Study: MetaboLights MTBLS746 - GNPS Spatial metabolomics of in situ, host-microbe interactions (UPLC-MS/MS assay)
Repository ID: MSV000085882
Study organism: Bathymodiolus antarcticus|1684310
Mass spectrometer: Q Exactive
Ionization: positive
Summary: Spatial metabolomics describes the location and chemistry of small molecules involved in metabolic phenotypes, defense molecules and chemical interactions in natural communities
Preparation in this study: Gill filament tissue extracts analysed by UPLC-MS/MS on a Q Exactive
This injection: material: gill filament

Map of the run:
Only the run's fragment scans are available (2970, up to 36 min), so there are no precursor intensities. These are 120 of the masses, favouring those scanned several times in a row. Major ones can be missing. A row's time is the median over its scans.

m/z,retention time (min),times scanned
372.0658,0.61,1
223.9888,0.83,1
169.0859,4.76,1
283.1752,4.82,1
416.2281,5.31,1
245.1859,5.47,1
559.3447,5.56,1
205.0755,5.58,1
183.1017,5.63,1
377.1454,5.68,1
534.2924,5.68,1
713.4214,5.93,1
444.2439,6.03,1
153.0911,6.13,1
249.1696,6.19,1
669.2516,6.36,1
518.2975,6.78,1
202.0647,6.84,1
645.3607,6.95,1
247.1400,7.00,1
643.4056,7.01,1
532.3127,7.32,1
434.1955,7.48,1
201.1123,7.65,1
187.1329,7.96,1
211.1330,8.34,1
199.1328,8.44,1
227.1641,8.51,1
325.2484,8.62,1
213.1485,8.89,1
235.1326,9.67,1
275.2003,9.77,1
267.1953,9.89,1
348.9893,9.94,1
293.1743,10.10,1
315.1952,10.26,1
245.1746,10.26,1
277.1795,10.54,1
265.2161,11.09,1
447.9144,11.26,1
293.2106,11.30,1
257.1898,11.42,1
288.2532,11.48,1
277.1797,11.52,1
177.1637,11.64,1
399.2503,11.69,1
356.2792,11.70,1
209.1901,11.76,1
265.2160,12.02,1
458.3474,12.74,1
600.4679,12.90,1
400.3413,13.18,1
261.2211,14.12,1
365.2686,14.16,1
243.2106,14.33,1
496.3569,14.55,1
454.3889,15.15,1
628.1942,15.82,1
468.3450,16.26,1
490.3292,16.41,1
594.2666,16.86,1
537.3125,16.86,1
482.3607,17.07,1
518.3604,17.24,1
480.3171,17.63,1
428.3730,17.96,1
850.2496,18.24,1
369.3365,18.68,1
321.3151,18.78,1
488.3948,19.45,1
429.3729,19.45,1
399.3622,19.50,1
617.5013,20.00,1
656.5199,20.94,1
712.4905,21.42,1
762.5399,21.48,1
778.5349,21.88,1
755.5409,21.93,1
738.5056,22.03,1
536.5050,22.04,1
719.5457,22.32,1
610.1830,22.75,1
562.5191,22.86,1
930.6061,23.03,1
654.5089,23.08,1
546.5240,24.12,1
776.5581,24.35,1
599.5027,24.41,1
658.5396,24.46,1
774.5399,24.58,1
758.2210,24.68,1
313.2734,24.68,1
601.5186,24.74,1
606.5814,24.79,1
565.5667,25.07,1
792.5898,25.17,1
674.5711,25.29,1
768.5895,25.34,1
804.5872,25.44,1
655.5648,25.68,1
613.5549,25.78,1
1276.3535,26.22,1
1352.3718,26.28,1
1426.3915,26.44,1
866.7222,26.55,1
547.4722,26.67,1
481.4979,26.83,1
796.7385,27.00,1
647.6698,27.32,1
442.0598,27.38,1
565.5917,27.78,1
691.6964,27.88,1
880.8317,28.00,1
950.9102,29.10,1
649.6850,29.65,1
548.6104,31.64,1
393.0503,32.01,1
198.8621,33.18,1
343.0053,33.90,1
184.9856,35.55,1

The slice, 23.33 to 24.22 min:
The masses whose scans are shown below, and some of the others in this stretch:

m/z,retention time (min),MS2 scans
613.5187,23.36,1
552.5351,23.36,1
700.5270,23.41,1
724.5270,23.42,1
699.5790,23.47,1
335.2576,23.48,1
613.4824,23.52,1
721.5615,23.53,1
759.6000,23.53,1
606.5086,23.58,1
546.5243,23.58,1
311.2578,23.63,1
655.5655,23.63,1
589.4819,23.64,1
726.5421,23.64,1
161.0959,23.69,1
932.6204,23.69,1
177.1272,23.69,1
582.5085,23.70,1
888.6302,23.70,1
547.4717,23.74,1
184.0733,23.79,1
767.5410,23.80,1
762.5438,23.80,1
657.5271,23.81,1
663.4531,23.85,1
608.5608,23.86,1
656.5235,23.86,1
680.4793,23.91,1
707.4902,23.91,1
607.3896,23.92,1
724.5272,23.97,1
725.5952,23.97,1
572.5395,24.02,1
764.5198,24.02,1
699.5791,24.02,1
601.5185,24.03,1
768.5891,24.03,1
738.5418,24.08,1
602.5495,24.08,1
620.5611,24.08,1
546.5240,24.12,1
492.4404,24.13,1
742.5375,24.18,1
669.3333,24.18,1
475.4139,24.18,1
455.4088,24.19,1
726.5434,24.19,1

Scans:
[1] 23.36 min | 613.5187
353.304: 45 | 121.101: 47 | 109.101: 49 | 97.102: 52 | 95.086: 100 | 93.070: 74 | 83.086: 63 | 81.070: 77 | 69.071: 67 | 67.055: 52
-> Tentative composition C40H69O4+.
Fragment ions: 67.055 C5H7+; 69.071 C5H9+; 81.070 C6H9+; 83.086 C6H11+; 93.070 C7H9+; 95.086 C7H11+; 97.102 C7H13+; 109.101 C8H13+; 121.101 C9H13+

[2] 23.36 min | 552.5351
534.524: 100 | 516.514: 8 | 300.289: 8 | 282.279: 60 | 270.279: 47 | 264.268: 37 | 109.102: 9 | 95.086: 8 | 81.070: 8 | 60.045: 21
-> Level 3: Cer 18:1;O2/17:0 | C35H69NO3 | [M+H]+.
Fragment ions: 60.045 C2H6NO+; 81.070 C6H9+; 95.086 C7H11+; 109.102 C8H13+

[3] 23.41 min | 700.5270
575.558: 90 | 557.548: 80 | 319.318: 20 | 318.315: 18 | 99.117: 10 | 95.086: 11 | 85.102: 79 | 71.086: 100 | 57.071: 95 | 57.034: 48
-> Ion C39H75NO7P+, likely [M+H]+ of C39H74NO7P; structure open. Likely class: Glycerophospholipids.
Fragment ions: 57.034 C3H5O+; 57.071 C4H9+; 71.086 C5H11+; 85.102 C6H13+; 95.086 C7H11+; 99.117 C7H15+

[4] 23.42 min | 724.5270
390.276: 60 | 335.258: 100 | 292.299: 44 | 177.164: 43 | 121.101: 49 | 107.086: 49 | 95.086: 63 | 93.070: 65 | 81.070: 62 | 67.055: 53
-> Composition C41H75NO7P+; not identified further.
Fragment ions: 67.055 C5H7+; 81.070 C6H9+; 93.070 C7H9+; 95.086 C7H11+; 107.086 C8H11+; 121.101 C9H13+; 177.164 C13H21+; 390.276 C24H38O4+•

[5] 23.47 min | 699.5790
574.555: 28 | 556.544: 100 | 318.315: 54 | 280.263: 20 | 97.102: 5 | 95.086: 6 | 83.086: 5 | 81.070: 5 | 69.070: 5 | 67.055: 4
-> Low-mass fragments fit 97.102 C7H13+, 95.086 C7H11+, 83.086 C6H11+. No confident formula. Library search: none.

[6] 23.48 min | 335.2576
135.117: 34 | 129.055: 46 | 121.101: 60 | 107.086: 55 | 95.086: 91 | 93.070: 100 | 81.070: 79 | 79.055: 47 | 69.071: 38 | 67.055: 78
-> A weak lead: MG 18:3, C21H36O4, [M+H-H2O]+.
Fragment ions: 67.055 C5H7+; 69.071 C5H9+; 79.055 C6H7+; 81.070 C6H9+; 93.070 C7H9+; 95.086 C7H11+; 107.086 C8H11+; 121.101 C9H13+; 129.055 C6H9O3+; 135.117 C10H15+

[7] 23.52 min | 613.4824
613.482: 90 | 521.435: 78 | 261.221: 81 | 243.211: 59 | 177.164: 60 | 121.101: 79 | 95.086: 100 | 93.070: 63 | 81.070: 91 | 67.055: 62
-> Tentative composition C39H65O5+.
Fragment ions: 67.055 C5H7+; 81.070 C6H9+; 93.070 C7H9+; 95.086 C7H11+; 121.101 C9H13+; 177.164 C13H21+; 243.211 C18H27+; 261.221 C18H29O+; 613.482 precursor

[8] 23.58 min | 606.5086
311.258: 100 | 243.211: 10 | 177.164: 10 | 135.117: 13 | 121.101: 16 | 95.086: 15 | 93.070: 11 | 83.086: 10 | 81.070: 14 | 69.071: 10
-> Composition C37H68NO5+; not identified further.

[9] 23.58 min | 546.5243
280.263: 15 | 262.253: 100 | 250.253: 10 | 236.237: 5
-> Composition C36H68NO2+; not identified further.

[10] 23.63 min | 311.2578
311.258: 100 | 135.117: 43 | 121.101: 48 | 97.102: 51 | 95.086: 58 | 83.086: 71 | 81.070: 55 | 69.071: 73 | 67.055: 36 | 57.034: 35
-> Composition C19H35O3+; not identified further. May be an in-source fragment.
Fragment ions: 57.034 C3H5O+; 67.055 C5H7+; 69.071 C5H9+; 81.070 C6H9+; 83.086 C6H11+; 95.086 C7H11+; 97.102 C7H13+; 121.101 C9H13+ (loss of C10H22O3); 135.117 C10H15+ (loss of C9H20O3); 311.258 precursor

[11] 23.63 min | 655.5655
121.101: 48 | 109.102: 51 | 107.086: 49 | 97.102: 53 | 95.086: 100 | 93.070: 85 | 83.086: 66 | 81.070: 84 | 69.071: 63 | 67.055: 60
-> Tentative composition C43H75O4+.
Fragment ions: 67.055 C5H7+; 69.071 C5H9+; 81.070 C6H9+; 83.086 C6H11+; 93.070 C7H9+; 95.086 C7H11+; 97.102 C7H13+; 107.086 C8H11+; 109.102 C8H13+; 121.101 C9H13+

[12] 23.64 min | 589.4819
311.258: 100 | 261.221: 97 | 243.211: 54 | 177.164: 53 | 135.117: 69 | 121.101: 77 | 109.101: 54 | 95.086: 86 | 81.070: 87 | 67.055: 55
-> Composition C37H65O5+; not identified further.
Fragment ions: 67.055 C5H7+; 81.070 C6H9+; 95.086 C7H11+; 109.101 C8H13+; 121.101 C9H13+; 135.117 C10H15+; 177.164 C13H21+; 243.211 C18H27+; 261.221 C18H29O+

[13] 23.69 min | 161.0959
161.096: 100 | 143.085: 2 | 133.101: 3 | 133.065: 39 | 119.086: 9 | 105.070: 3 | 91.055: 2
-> Composition C11H13O+; not identified further.
Fragment ions: 91.055 C7H7+ (loss of C4H6O); 105.070 C8H9+ (loss of C3H4O); 119.086 C9H11+ (loss of C2H2O); 133.065 C9H9O+ (loss of C2H4); 133.101 C10H13+ (loss of CO); 143.085 C11H11+ (loss of H2O); 161.096 precursor

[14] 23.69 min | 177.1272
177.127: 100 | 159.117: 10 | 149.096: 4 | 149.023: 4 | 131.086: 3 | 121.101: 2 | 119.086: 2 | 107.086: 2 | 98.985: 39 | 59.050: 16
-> Composition C12H17O+; not identified further.

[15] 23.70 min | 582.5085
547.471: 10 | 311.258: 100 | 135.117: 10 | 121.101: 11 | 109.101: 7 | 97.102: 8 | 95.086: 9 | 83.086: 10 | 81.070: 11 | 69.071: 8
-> Lipid: DG 16:1_16:1 (C35H64O5, [M+NH4]+).
Fragment ions: 69.071 C5H9+; 81.070 C6H9+; 83.086 C6H11+; 95.086 C7H11+; 97.102 C7H13+; 109.101 C8H13+; 121.101 C9H13+; 135.117 C10H15+

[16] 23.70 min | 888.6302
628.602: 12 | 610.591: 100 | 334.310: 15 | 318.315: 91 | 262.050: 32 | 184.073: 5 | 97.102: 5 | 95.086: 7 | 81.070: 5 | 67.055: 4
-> Low-mass fragments fit 95.086 C7H11+, 81.070 C6H9+. No confident formula. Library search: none.

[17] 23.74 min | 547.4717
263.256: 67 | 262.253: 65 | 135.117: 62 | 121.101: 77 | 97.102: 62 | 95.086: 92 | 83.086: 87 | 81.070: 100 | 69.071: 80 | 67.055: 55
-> Elutes with scan 15, and together they fit one molecule, C35H64O5, as [M+NH4]+ there and [M+H-H2O]+ here. The ion is then C35H63O4+.
Fragment ions: 67.055 C5H7+; 69.071 C5H9+; 81.070 C6H9+; 83.086 C6H11+; 95.086 C7H11+; 97.102 C7H13+; 121.101 C9H13+; 135.117 C10H15+

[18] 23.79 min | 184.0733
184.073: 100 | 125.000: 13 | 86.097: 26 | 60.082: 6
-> Composition C5H15NO4P+; not identified further.
Fragment ions: 60.082 C3H10N+ (loss of C2H5O4P); 86.097 C5H12N+ (loss of H3PO4); 125.000 C2H6O4P+ (loss of C3H9N); 184.073 precursor
Structure candidates for C5H14NO4P [M]+, most likely first: Phosphocholine, C[N+](C)(C)CCOP(=O)([O-])O (49%); something else (51%)

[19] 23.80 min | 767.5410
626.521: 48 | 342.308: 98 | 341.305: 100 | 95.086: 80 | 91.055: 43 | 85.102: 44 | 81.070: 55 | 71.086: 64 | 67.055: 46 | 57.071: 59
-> Composition C43H77NO8P+; not identified further. Likely class: Glycerophospholipids. The selected precursor is its M+1 isotope peak.

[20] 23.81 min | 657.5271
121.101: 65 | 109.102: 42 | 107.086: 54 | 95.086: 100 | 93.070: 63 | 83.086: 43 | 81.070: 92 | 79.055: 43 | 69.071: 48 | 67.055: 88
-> Tentative composition C41H70NO5+.

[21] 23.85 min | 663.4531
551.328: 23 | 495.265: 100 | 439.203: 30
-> [M+H]+ of C42H63O4P, probably Tris(2,4-di-tert-butylphenyl)phosphate, CC(C)(C)c1ccc(OP(=O)(Oc2ccc(C(C)(C)C)cc2C(C)(C)C)Oc2ccc(C(C)(C)C)cc2C(C)(C)C)c(C(C)(C)C)c1.

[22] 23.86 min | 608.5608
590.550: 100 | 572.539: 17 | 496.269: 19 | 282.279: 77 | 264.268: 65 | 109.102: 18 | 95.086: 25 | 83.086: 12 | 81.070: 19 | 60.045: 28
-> Composition C38H74NO4+; not identified further.

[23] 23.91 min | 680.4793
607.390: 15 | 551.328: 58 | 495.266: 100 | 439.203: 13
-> Tentative composition C42H67NO4P+.

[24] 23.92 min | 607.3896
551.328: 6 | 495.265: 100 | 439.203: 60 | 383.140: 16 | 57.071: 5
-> Ion C38H56O4P+, likely [M+H]+ of C38H55O4P; structure open.

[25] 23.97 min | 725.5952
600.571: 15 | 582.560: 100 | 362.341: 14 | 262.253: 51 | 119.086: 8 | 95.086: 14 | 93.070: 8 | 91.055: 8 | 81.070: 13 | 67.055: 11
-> Low-mass fragments fit 119.086 C9H11+, 95.086 C7H11+, 93.070 C7H9+, 91.055 C7H7+, 81.070 C6H9+. No confident formula. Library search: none.

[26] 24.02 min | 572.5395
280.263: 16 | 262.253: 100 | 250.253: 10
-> Composition C38H70NO2+; not identified further.

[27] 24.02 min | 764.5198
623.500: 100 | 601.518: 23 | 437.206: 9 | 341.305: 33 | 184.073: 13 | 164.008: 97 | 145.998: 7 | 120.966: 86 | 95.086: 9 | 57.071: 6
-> Composition C41H76NNaO8P+; not identified further.

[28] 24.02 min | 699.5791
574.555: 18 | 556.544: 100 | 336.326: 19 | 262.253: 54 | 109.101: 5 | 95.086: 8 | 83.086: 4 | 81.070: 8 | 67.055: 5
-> Low-mass fragments fit 95.086 C7H11+, 81.070 C6H9+. No confident formula. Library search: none.

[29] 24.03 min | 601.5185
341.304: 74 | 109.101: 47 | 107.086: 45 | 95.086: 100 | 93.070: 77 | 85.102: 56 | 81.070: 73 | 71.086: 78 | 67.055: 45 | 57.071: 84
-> Ion C39H69O4+, likely [M+H-H2O]+ of C39H70O5; structure open. Likely class: Glycerolipids.
Fragment ions: 57.071 C4H9+; 67.055 C5H7+; 71.086 C5H11+; 81.070 C6H9+; 85.102 C6H13+; 93.070 C7H9+; 95.086 C7H11+; 107.086 C8H11+; 109.101 C8H13+

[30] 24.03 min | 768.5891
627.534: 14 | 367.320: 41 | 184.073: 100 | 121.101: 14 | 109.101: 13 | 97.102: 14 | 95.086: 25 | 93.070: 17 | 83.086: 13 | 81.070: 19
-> [M+H]+ of PC O-36:4, C44H82NO7P (rule-based lipid annotation).
Fragment ions: 81.070 C6H9+; 83.086 C6H11+; 93.070 C7H9+; 95.086 C7H11+; 97.102 C7H13+; 109.101 C8H13+; 121.101 C9H13+; 184.073 C5H15NO4P+

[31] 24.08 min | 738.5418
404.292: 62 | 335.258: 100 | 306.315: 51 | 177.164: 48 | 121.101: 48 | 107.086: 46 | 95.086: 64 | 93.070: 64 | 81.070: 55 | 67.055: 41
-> Tentative composition C42H77NO7P+.
Fragment ions: 67.055 C5H7+; 81.070 C6H9+; 93.070 C7H9+; 95.086 C7H11+; 107.086 C8H11+; 121.101 C9H13+; 177.164 C13H21+; 404.292 C25H40O4+•

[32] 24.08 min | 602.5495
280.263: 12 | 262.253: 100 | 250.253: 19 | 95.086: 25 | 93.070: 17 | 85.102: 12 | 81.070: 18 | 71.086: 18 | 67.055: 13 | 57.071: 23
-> Composition C39H72NO3+; not identified further. Another ion of the same compound would help confirm this.
Fragment ions: 57.071 C4H9+; 67.055 C5H7+; 71.086 C5H11+; 81.070 C6H9+; 85.102 C6H13+; 93.070 C7H9+; 95.086 C7H11+

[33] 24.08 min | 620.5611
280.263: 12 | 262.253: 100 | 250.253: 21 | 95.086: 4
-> Ion C39H74NO4+, likely [M+H]+ of C39H73NO4; structure open.
Fragment ions: 95.086 C7H11+; 250.253 C17H32N+; 262.253 C18H32N+

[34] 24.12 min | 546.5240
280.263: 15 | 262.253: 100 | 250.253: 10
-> Composition C36H68NO2+; not identified further.

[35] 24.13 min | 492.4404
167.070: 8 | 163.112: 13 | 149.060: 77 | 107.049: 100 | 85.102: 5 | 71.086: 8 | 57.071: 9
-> [M+NH4]+ of C31H54O3; a weak lead is octadecyl 3-(3-tert-butyl-4-hydroxyphenyl)propanoate, CCCCCCCCCCCCCCCCCCOC(=O)CCc1ccc(O)c(C(C)(C)C)c1 or something close to it. Likely class: Fatty Acyls.
Fragment ions: 57.071 C4H9+; 71.086 C5H11+; 85.102 C6H13+; 107.049 C7H7O+; 149.060 C9H9O2+; 163.112 C11H15O+; 167.070 C9H11O3+

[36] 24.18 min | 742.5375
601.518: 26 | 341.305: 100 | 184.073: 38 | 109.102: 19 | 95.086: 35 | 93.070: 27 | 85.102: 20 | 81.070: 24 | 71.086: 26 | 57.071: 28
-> Composition C41H77NO8P+; not identified further. Likely class: Glycerophospholipids.
Fragment ions: 57.071 C4H9+; 71.086 C5H11+; 81.070 C6H9+; 85.102 C6H13+; 93.070 C7H9+; 95.086 C7H11+; 109.102 C8H13+; 184.073 C5H15NO4P+

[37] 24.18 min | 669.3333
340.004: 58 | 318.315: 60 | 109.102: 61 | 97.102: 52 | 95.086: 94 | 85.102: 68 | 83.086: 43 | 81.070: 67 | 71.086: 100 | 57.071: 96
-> Tentative composition C34H55O9P2+. This spectrum alone may not be enough to confirm it.
Fragment ions: 57.071 C4H9+; 71.086 C5H11+; 81.070 C6H9+; 83.086 C6H11+; 85.102 C6H13+; 95.086 C7H11+; 97.102 C7H13+; 109.102 C8H13+
Structure candidates for C34H54O9P2 [M+H]+, most likely first: COP(=O)(OCC1(CO)COP(=O)(Oc2ccc(C(C)(C)C)cc2C(C)(C)C)OC1)Oc1ccc(C(C)(C)C)cc1C(C)(C)C (in silico) (10%); something else (90%)

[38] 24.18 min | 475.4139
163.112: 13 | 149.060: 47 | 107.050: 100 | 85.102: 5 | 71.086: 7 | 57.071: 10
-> Likely octadecyl 3-(3-tert-butyl-4-hydroxyphenyl)propanoate, CCCCCCCCCCCCCCCCCCOC(=O)CCc1ccc(O)c(C(C)(C)C)c1 or a close isomer (C31H54O3, [M+H]+).
Fragment ions: 57.071 C4H9+; 71.086 C5H11+; 85.102 C6H13+; 107.050 C7H7O+; 149.060 C9H9O2+; 163.112 C11H15O+

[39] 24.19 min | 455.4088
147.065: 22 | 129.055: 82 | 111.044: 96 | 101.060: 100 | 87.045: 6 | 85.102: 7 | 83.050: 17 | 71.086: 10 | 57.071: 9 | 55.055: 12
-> Ion C28H55O4+, likely [M+H]+ of C28H54O4; structure open. Likely class: Fatty Acyls.
Fragment ions: 55.055 C4H7+; 57.071 C4H9+; 71.086 C5H11+; 83.050 C5H7O+; 85.102 C6H13+; 87.045 C4H7O2+; 101.060 C5H9O2+; 111.044 C6H7O2+; 129.055 C6H9O3+; 147.065 C6H11O4+
Structure candidates for C28H54O4 [M+H]+, most likely first: 6-docosoxy-6-oxohexanoic acid, CCCCCCCCCCCCCCCCCCCCCCOC(=O)CCCCC(=O)O (28%); diundecyl hexanedioate, CCCCCCCCCCCOC(=O)CCCCC(=O)OCCCCCCCCCCC (5%); 1-O-octyl 6-O-tetradecyl hexanedioate, CCCCCCCCCCCCCCOC(=O)CCCCC(=O)OCCCCCCCC (4%); something else (63%)

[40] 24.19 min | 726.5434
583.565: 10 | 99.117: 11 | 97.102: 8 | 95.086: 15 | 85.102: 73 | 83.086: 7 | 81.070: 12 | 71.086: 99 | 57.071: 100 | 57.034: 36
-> Tentative composition C41H77NO7P+.
Fragment ions: 57.034 C3H5O+; 57.071 C4H9+; 71.086 C5H11+; 81.070 C6H9+; 83.086 C6H11+; 85.102 C6H13+; 95.086 C7H11+; 97.102 C7H13+; 99.117 C7H15+

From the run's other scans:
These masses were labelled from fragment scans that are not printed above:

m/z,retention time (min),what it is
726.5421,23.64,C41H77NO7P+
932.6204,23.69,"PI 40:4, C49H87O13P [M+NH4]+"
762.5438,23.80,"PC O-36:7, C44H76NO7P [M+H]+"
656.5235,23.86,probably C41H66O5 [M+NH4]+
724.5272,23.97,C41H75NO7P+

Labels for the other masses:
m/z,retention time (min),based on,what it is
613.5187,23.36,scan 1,tentatively C40H69O4+
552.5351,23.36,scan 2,"Cer 18:1;O2/17:0, C35H69NO3 [M+H]+"
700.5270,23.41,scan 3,probably C39H74NO7P [M+H]+
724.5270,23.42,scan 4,C41H75NO7P+
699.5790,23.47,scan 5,not assigned
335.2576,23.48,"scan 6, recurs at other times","tentatively MG 18:3, C21H36O4 [M+H-H2O]+ (perhaps background, or a peak's tail)"
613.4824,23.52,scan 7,tentatively C39H65O5+
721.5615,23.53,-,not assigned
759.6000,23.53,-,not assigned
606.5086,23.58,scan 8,probably C37H68NO5+
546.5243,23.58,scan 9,probably C36H68NO2+
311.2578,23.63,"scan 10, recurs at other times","C19H35O3+ (perhaps background, or a peak's tail)"
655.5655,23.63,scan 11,tentatively C43H75O4+
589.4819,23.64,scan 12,C37H65O5+
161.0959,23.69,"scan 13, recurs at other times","C11H13O+ (perhaps background, or a peak's tail)"
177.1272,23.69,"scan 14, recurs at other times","probably C12H17O+ (perhaps background, or a peak's tail)"
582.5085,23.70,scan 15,"DG 16:1_16:1, C35H64O5 [M+NH4]+"
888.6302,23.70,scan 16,not assigned
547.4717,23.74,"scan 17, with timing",probably [M+H-H2O]+ of the molecule that gives 582.5085 (DG 16:1_16:1)
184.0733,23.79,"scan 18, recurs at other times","C5H15NO4P+ (perhaps background, or a peak's tail)"
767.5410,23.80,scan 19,perhaps an isotope peak of C43H77NO8P+
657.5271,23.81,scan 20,perhaps an isotope peak of C41H70NO5+
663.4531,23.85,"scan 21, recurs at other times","likely Tris(2,4-di-tert-butylphenyl)phosphate, C42H63O4P [M+H]+, usually a lab contaminant (perhaps background, or a peak's tail)"
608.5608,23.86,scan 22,probably C38H74NO4+
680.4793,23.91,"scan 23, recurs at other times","tentatively C42H67NO4P+ (perhaps background, or a peak's tail)"
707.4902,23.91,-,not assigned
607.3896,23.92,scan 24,probably C38H55O4P [M+H]+
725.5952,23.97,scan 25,not assigned
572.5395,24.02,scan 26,probably C38H70NO2+
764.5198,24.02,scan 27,probably C41H76NNaO8P+
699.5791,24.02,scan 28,not assigned
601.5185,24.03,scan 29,probably C39H70O5 [M+H-H2O]+
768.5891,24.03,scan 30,"PC O-36:4, C44H82NO7P [M+H]+"
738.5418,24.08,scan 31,tentatively C42H77NO7P+
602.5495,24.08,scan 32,probably C39H72NO3+
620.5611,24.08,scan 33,probably C39H73NO4 [M+H]+
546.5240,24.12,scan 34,probably C36H68NO2+
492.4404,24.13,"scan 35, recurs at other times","tentatively octadecyl 3-(3-tert-butyl-4-hydroxyphenyl)propanoate or an isomer, C31H54O3 [M+NH4]+, usually a lab contaminant (perhaps background, or a peak's tail)"
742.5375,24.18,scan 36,C41H77NO8P+
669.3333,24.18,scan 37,tentatively C34H55O9P2+
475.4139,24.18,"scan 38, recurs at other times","likely octadecyl 3-(3-tert-butyl-4-hydroxyphenyl)propanoate or an isomer, C31H54O3 [M+H]+, usually a lab contaminant (perhaps background, or a peak's tail)"
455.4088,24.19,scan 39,probably C28H54O4 [M+H]+
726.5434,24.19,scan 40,tentatively C41H77NO7P+

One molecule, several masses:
- At 23.70 min, 2 masses probably come from one molecule, DG 16:1_16:1 (C35H64O5): 582.5085 [M+NH4]+ and 547.4717 [M+H-H2O]+.